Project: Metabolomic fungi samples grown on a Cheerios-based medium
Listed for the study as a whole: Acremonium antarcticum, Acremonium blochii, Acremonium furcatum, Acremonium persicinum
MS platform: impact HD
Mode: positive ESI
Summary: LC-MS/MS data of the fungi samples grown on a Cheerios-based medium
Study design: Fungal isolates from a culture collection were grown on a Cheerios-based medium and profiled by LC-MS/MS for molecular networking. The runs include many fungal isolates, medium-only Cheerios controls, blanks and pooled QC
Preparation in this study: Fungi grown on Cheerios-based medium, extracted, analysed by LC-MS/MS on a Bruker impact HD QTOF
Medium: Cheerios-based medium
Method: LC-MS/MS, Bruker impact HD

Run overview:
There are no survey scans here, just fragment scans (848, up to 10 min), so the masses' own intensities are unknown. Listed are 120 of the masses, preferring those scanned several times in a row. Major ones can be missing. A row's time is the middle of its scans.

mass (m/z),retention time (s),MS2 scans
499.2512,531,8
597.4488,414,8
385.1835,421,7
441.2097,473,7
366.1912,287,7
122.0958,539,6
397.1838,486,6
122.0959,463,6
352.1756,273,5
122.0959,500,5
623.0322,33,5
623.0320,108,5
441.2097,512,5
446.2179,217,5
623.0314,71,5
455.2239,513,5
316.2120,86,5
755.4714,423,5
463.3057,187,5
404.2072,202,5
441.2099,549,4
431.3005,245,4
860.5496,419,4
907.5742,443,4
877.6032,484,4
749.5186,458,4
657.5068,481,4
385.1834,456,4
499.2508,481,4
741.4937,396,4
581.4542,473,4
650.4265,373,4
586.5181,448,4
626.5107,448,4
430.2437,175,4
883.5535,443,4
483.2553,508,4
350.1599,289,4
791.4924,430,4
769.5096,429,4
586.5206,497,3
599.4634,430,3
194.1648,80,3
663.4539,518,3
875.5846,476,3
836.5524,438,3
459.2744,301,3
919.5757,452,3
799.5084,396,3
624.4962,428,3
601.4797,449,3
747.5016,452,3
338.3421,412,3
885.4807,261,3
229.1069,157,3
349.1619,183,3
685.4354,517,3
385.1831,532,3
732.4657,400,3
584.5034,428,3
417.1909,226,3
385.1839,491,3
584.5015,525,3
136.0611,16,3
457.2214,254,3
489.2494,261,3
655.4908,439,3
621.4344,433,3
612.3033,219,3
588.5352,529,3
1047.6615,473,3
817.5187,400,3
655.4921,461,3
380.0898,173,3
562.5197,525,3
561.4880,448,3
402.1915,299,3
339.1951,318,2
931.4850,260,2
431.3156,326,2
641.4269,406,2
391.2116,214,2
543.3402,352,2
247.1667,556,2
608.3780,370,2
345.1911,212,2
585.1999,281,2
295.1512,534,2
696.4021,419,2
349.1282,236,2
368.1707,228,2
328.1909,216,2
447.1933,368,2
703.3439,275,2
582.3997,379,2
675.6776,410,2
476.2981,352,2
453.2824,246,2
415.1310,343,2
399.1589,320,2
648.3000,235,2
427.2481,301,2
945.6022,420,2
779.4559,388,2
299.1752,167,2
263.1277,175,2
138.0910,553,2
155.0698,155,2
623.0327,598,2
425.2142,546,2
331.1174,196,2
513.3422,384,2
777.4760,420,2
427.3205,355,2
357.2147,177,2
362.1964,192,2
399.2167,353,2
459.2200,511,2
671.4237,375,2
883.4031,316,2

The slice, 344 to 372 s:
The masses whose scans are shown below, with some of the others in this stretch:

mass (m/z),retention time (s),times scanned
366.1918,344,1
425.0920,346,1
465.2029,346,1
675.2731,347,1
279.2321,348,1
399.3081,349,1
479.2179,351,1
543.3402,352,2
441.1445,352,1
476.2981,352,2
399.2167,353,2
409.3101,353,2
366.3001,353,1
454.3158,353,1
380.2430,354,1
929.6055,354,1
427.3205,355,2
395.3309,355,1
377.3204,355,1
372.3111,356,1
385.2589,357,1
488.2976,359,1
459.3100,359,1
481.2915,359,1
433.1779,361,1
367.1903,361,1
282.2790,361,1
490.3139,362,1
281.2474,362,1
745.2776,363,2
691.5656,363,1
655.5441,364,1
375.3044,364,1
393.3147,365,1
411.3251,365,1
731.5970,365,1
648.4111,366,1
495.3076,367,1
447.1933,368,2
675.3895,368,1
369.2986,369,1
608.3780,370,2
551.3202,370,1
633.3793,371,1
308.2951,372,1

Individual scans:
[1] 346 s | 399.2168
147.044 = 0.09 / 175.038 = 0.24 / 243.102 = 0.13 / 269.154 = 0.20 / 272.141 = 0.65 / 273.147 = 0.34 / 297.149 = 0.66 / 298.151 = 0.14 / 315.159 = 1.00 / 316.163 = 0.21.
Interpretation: Ion formula probably C24H31O5+.

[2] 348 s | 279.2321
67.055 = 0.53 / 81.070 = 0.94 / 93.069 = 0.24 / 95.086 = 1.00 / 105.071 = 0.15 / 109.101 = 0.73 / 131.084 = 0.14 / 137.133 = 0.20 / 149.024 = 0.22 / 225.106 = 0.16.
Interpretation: Composition C18H31O2+; not identified further. Confidence 1.00.
Peaks:
m/z 67.055 C5H7+
m/z 81.070 C6H9+ (loss of C12H22O2)
m/z 93.069 C7H9+ (loss of C11H22O2)
m/z 95.086 C7H11+ (loss of C11H20O2)
m/z 109.101 C8H13+ (loss of C10H18O2)
m/z 137.133 C10H17+ (loss of C8H14O2)

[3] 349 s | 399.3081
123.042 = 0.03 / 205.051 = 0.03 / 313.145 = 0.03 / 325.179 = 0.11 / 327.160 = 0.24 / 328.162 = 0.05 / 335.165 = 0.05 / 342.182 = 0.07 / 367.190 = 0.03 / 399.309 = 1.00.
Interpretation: Composition C21H44NaO5+; not identified further. This ion alone may not settle the call.

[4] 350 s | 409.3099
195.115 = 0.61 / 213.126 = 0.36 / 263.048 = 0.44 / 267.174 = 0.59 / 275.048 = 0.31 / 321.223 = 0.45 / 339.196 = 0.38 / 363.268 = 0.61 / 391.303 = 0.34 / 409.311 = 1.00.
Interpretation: Ion formula probably C28H41O2+. Confidence 0.88. Class: Steroids and steroid derivatives.
Chance of each structure for C28H40O2 [M+H]+:
Ganodermaside B, CC(C)C(C)C=CC(C)C1CC(O)C2=C3C=CC4=CC(=O)CCC4(C)C3CCC21C: 0.19
not listed: 0.81
Peaks:
m/z 195.115 C15H15+
m/z 213.126 C15H17O+ (loss of C13H24O)
m/z 267.174 C19H23O+ (loss of C9H18O)
m/z 363.268 C26H35O+ (loss of C2H6O)
m/z 409.311 precursor

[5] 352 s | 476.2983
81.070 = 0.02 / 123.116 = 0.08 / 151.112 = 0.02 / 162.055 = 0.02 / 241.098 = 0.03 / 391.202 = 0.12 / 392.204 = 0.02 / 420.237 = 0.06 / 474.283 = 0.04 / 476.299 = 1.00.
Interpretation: Ion formula probably C25H43NNaO6+. A better scan would help confirm this.

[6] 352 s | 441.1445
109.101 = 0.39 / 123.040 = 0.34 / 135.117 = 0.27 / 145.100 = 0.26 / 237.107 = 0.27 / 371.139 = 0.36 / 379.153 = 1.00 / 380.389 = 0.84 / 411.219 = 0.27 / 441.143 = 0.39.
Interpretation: Small ions: 145.100 C11H13+, 135.117 C10H15+, 109.101 C8H13+.

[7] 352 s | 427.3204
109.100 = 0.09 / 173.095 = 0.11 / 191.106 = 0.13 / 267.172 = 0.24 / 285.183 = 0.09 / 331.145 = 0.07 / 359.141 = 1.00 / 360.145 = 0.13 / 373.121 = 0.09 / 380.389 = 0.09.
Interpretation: Ion formula probably C28H43O3+. Much of the strong signal is not assigned to this ion.

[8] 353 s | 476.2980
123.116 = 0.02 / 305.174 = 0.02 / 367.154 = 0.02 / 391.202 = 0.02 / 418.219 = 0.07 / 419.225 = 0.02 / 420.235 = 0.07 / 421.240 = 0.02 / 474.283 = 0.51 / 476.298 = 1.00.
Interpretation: Ion formula probably C25H43NNaO6+. A better scan would help confirm this.

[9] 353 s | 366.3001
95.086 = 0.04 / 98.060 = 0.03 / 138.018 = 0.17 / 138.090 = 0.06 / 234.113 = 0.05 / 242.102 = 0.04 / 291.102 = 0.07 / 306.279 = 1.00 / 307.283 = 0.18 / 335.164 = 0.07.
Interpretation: C22H40NO3+; most likely C22H39NO3 as [M+H]+. No structure assigned. Confidence 0.87.
Chance of each structure for C22H39NO3 [M+H]+:
CCCCCC=CCC=CCCCCCCCC(=O)NCCOC(C)=O (in silico): 0.16
not listed: 0.84
Peaks:
m/z 138.090 C8H12NO+
m/z 306.279 C20H36NO+ (loss of C2H4O2)

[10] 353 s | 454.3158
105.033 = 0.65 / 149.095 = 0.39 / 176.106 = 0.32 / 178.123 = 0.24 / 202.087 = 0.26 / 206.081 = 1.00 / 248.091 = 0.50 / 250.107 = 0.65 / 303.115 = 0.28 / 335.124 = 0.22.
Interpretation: Ion formula probably C25H44NO6+. This ion alone may not settle the call.

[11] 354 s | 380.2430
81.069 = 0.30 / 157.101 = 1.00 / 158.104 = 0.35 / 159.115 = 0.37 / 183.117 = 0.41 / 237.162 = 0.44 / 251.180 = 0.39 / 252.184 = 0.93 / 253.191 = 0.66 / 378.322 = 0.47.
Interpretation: Ion formula probably C21H34NO5+.

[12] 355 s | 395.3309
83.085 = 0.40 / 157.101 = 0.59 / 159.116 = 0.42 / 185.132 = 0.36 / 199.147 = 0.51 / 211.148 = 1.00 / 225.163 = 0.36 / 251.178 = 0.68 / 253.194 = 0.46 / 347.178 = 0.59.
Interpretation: Composition C28H43O+; not identified further. Confidence 1.00.
Chance of each structure:
Cerevisterol, CC(C)C(C)C=CC(C)C1CCC2C3=CC(O)C4(O)CC(O)CCC4(C)C3CCC21C as [M+H-2H2O]+: 0.17
ergosta-5,7,22,24(28)-tetraen-3beta-ol, C=C(C=CC(C)C1CCC2C3=CC=C4CC(O)CCC4(C)C3CCC21C)C(C)C as [M+H]+: 0.14
2beta,3beta,12alpha-trihydroxyergosta-7,22-diene, CC(C)C(C)C=CC(C)C1CCC2C3=CCC4CC(O)C(O)CC4(C)C3CC(O)C21C as [M+H-2H2O]+: 0.06
not listed: 0.63
Peaks:
m/z 83.085 C6H11+
m/z 157.101 C12H13+
m/z 159.116 C12H15+
m/z 185.132 C14H17+
m/z 199.147 C15H19+ (loss of C13H24O)
m/z 211.148 C16H19+ (loss of C12H24O)
m/z 225.163 C17H21+ (loss of C11H22O)
m/z 251.178 C19H23+ (loss of C9H20O)
m/z 253.194 C19H25+ (loss of C9H18O)

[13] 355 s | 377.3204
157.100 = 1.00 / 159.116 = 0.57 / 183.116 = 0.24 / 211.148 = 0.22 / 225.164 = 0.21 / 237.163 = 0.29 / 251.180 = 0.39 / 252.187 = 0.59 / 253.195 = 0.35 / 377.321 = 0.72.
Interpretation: Ion formula probably C28H41+. Confidence 0.75.
Peaks:
m/z 157.100 C12H13+
m/z 159.116 C12H15+
m/z 183.116 C14H15+ (loss of C14H26)
m/z 211.148 C16H19+ (loss of C12H22)
m/z 237.163 C18H21+ (loss of C10H20)
m/z 252.187 C19H24+•
m/z 377.321 precursor

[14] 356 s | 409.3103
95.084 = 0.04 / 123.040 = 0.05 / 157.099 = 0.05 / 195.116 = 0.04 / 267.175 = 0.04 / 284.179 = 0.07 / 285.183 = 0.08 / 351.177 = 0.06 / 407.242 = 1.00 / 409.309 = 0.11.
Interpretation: Ion formula probably C28H41O2+. Much of the strong signal is not assigned to this ion.

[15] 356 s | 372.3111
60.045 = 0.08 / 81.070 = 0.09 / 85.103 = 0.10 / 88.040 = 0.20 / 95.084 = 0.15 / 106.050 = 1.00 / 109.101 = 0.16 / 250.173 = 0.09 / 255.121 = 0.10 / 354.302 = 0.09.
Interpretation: Composition C21H42NO4+; not identified further. A better scan would help confirm this. Confidence 0.98.
Peaks:
m/z 60.045 C2H6NO+
m/z 81.070 C6H9+
m/z 88.040 C3H6NO2+
m/z 106.050 C3H8NO3+
m/z 109.101 C8H13+

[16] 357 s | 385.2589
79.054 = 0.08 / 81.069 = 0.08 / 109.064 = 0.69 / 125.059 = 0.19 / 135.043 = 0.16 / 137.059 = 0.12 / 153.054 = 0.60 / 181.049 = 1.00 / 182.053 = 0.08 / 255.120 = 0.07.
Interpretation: C21H37O6+; most likely C21H36O6 as [M+H]+. No structure assigned. Confidence 0.94.
Chance of each structure for C21H36O6 [M+H]+:
tributyl cyclohexane-1,2,3-tricarboxylate, CCCCOC(=O)C1CCCC(C(=O)OCCCC)C1C(=O)OCCCC: 0.22
tributyl cyclohexane-1,2,4-tricarboxylate, CCCCOC(=O)C1CCC(C(=O)OCCCC)C(C(=O)OCCCC)C1: 0.15
tris(2-methylpropyl) cyclohexane-1,2,3-tricarboxylate, CC(C)COC(=O)C1CCCC(C(=O)OCC(C)C)C1C(=O)OCC(C)C: 0.09
tributyl cyclohexane-1,3,5-tricarboxylate, CCCCOC(=O)C1CC(C(=O)OCCCC)CC(C(=O)OCCCC)C1: 0.06
tris(2-methylpropyl) cyclohexane-1,2,4-tricarboxylate, CC(C)COC(=O)C1CCC(C(=O)OCC(C)C)C(C(=O)OCC(C)C)C1: 0.06
not listed: 0.42
Peaks:
m/z 79.054 C6H7+
m/z 81.069 C6H9+
m/z 109.064 C7H9O+
m/z 125.059 C7H9O2+
m/z 135.043 C8H7O2+
m/z 137.059 C8H9O2+
m/z 153.054 C8H9O3+
m/z 181.049 C9H9O4+

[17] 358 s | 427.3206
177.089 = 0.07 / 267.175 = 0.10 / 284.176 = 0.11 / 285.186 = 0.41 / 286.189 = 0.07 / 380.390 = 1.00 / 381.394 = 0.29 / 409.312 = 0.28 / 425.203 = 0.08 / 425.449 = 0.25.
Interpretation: Ion formula probably C28H43O3+. Much of the strong signal is not assigned to this ion.

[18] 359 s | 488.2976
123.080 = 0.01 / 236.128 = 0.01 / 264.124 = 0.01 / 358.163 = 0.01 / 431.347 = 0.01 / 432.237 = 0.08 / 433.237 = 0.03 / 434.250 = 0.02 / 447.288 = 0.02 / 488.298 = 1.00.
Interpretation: Ion formula probably C26H43NNaO6+. A better scan would help confirm this.

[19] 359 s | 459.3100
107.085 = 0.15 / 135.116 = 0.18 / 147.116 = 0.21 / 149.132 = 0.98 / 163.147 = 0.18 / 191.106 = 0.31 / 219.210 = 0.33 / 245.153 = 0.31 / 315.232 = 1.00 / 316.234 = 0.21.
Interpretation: C28H43O5+; most likely C28H42O5 as [M+H]+. No structure assigned. Confidence 0.84.
Chance of each structure for C28H42O5 [M+H]+:
Chaxine B, CC(C)C(C)C=CC(C)C1CCC2C(=CC(=O)OC3(C)CCC(O)CC3=O)C(=O)CCC21C: 0.19
not listed: 0.81
Peaks:
m/z 107.085 C8H11+
m/z 135.116 C10H15+
m/z 147.116 C11H15+
m/z 149.132 C11H17+
m/z 163.147 C12H19+
m/z 191.106 C12H15O2+
m/z 219.210 C16H27+
m/z 245.153 C16H21O2+
m/z 315.232 C21H31O2+ (loss of C7H12O3)

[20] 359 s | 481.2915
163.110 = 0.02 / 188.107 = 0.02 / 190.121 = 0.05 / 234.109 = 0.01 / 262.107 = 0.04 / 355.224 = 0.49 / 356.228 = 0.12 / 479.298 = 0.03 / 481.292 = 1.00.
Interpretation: Elutes with scan 19, and the two masses fit one molecule, C28H42O5, as [M+H]+ there and [M+Na]+ here. So this ion is probably C28H42NaO5+.
Chance of each structure for C28H42O5 [M+Na]+:
Chaxine B, CC(C)C(C)C=CC(C)C1CCC2C(=CC(=O)OC3(C)CCC(O)CC3=O)C(=O)CCC21C: 0.17
not listed: 0.83

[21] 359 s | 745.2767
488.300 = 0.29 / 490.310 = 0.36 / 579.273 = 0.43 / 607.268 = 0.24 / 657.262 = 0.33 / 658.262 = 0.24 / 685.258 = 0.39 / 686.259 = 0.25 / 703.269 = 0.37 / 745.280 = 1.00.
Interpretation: Unassigned.

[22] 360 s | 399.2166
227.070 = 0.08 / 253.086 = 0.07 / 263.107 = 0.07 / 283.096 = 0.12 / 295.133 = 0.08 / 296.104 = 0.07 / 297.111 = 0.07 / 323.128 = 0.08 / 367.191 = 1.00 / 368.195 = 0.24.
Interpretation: Composition C24H31O5+; not identified further.

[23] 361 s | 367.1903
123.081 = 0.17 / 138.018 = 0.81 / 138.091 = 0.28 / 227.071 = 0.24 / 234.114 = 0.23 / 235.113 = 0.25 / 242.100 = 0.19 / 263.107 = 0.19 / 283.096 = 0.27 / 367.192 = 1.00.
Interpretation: Small ions: 138.091 C8H12NO+, 123.081 C8H11O+.

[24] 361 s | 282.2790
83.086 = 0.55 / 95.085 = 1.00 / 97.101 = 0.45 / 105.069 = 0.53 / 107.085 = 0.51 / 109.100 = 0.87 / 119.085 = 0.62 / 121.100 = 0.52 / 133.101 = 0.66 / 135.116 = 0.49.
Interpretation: Composition C18H36NO+; not identified further. Confidence 0.95.
Peaks:
m/z 83.086 C6H11+ (loss of C12H25NO)
m/z 95.085 C7H11+ (loss of C11H25NO)
m/z 97.101 C7H13+ (loss of C11H23NO)
m/z 105.069 C8H9+
m/z 107.085 C8H11+
m/z 109.100 C8H13+ (loss of C10H23NO)
m/z 119.085 C9H11+
m/z 121.100 C9H13+
m/z 133.101 C10H13+
m/z 135.116 C10H15+

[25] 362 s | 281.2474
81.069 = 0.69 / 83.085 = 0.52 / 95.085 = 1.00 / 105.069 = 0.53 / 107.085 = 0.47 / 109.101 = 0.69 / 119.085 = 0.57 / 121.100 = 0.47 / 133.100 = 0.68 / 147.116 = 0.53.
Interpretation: Composition C18H33O2+; not identified further. Confidence 1.00.
Peaks:
m/z 81.069 C6H9+
m/z 83.085 C6H11+ (loss of C12H22O2)
m/z 95.085 C7H11+ (loss of C11H22O2)
m/z 105.069 C8H9+
m/z 107.085 C8H11+ (loss of C10H22O2)
m/z 109.101 C8H13+ (loss of C10H20O2)
m/z 119.085 C9H11+
m/z 121.100 C9H13+ (loss of C9H20O2)
m/z 133.100 C10H13+
m/z 147.116 C11H15+

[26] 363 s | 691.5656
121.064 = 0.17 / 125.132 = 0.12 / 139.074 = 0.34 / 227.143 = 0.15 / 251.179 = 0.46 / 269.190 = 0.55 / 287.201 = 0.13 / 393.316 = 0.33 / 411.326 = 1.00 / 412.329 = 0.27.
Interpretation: Small ions: 125.132 C9H17+.

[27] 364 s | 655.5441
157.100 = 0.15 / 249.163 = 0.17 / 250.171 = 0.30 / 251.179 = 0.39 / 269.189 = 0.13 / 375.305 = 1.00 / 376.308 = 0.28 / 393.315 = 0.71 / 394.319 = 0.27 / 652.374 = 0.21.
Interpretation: Small ions: 157.100 C12H13+.

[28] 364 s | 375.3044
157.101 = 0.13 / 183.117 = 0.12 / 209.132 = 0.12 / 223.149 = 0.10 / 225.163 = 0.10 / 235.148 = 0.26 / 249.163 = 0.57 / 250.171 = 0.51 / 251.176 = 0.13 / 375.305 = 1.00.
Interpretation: Formula candidates: C28H39+, score 0.85. If C28H39+: fragments: 249.163 C19H21+, 235.148 C18H19+, 225.163 C17H21+, 209.132 C16H17+, 183.117 C14H15+, 157.101 C12H13+.

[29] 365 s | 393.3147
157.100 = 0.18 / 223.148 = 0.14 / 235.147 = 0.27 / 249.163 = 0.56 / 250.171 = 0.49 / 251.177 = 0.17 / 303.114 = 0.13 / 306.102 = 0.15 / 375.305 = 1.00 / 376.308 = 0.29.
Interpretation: Composition C28H41O+; not identified further. Confidence 0.95.
Peaks:
m/z 157.100 C12H13+
m/z 223.148 C17H19+ (loss of C11H22O)
m/z 235.147 C18H19+ (loss of C10H22O)
m/z 249.163 C19H21+ (loss of C9H20O)
m/z 250.171 C19H22+•
m/z 251.177 C19H23+ (loss of C9H18O)

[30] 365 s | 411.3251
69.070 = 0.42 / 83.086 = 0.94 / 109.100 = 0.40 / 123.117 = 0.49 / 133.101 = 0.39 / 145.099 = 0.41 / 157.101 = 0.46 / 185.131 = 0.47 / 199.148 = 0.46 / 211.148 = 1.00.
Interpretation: Ion formula probably C28H43O2+. Confidence 0.86.
Peaks:
m/z 69.070 C5H9+
m/z 83.086 C6H11+
m/z 109.100 C8H13+
m/z 123.117 C9H15+
m/z 133.101 C10H13+
m/z 157.101 C12H13+
m/z 185.131 C14H17+
m/z 199.148 C15H19+

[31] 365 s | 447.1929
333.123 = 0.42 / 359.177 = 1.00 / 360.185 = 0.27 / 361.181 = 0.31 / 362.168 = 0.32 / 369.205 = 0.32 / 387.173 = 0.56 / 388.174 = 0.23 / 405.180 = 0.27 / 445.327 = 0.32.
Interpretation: Mass differences fit C2H2O to 405.180.

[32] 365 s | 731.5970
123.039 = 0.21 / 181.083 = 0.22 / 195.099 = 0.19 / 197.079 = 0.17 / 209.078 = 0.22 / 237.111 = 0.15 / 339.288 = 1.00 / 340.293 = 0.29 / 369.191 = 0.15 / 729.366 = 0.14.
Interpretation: No confident match or formula.

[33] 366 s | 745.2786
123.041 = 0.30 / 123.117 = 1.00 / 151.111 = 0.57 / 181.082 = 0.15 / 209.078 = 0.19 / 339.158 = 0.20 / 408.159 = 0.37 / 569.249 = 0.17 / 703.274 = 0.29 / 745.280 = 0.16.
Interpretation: Small ions: 151.111 C10H15O+, 123.117 C9H15+.

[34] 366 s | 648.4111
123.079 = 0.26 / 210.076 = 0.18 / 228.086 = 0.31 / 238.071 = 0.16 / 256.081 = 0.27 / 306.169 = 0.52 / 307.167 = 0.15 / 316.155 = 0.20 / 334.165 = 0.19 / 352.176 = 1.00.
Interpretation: Not annotated.

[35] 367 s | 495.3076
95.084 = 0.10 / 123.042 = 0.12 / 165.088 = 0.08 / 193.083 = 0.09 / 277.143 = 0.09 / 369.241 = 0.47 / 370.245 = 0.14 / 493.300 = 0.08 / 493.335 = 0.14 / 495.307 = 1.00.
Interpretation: Small ions: 95.084 C7H11+.

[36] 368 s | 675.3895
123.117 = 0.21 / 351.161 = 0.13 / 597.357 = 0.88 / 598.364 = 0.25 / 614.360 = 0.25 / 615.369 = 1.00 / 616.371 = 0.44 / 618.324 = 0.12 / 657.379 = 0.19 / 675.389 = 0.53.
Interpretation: Mass differences fit H2O to 657.379. Small ions: 123.117 C9H15+.

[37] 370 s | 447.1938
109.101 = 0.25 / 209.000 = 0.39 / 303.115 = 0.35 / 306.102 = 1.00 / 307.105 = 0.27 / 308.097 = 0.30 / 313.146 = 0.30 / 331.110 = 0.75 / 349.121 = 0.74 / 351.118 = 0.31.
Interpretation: Small ions: 109.101 C8H13+.

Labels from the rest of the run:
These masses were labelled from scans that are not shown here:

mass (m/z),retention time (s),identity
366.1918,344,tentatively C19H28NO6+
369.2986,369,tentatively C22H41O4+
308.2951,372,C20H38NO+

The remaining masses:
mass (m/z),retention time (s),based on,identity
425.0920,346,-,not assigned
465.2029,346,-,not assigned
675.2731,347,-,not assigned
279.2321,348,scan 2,C18H31O2+
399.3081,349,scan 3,probably C21H44NaO5+
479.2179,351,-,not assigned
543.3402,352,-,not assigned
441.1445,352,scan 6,not assigned
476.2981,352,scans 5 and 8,tentatively C25H43NNaO6+
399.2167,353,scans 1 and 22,tentatively C24H31O5+
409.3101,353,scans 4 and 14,tentatively C28H41O2+
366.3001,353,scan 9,probably C22H39NO3 [M+H]+
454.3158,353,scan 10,tentatively C25H44NO6+
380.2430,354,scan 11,tentatively C21H34NO5+
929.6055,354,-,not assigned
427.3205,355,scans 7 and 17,tentatively C28H43O3+ (the spectrum may be mixed)
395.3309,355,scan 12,C28H43O+
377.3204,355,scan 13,tentatively C28H41+
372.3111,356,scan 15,probably C21H42NO4+
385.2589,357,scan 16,probably C21H36O6 [M+H]+
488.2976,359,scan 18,tentatively C26H43NNaO6+
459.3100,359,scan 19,probably C28H42O5 [M+H]+
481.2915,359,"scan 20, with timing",probably [M+Na]+ of the molecule that gives 459.3100 (C28H42O5)
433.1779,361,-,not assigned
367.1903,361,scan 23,not assigned
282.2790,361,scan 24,C18H36NO+
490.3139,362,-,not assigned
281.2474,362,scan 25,C18H33O2+
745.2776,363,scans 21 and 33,not assigned
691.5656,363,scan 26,not assigned
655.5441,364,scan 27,not assigned
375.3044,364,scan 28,not assigned
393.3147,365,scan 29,C28H41O+
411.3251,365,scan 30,tentatively C28H43O2+
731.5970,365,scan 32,not assigned
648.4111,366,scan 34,not assigned
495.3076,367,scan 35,not assigned
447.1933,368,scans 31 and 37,not assigned
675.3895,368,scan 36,not assigned
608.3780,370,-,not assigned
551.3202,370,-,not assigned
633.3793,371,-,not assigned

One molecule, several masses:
- At 359 s, 2 masses probably come from one molecule, C28H42O5: 459.3100 [M+H]+ and 481.2915 [M+Na]+.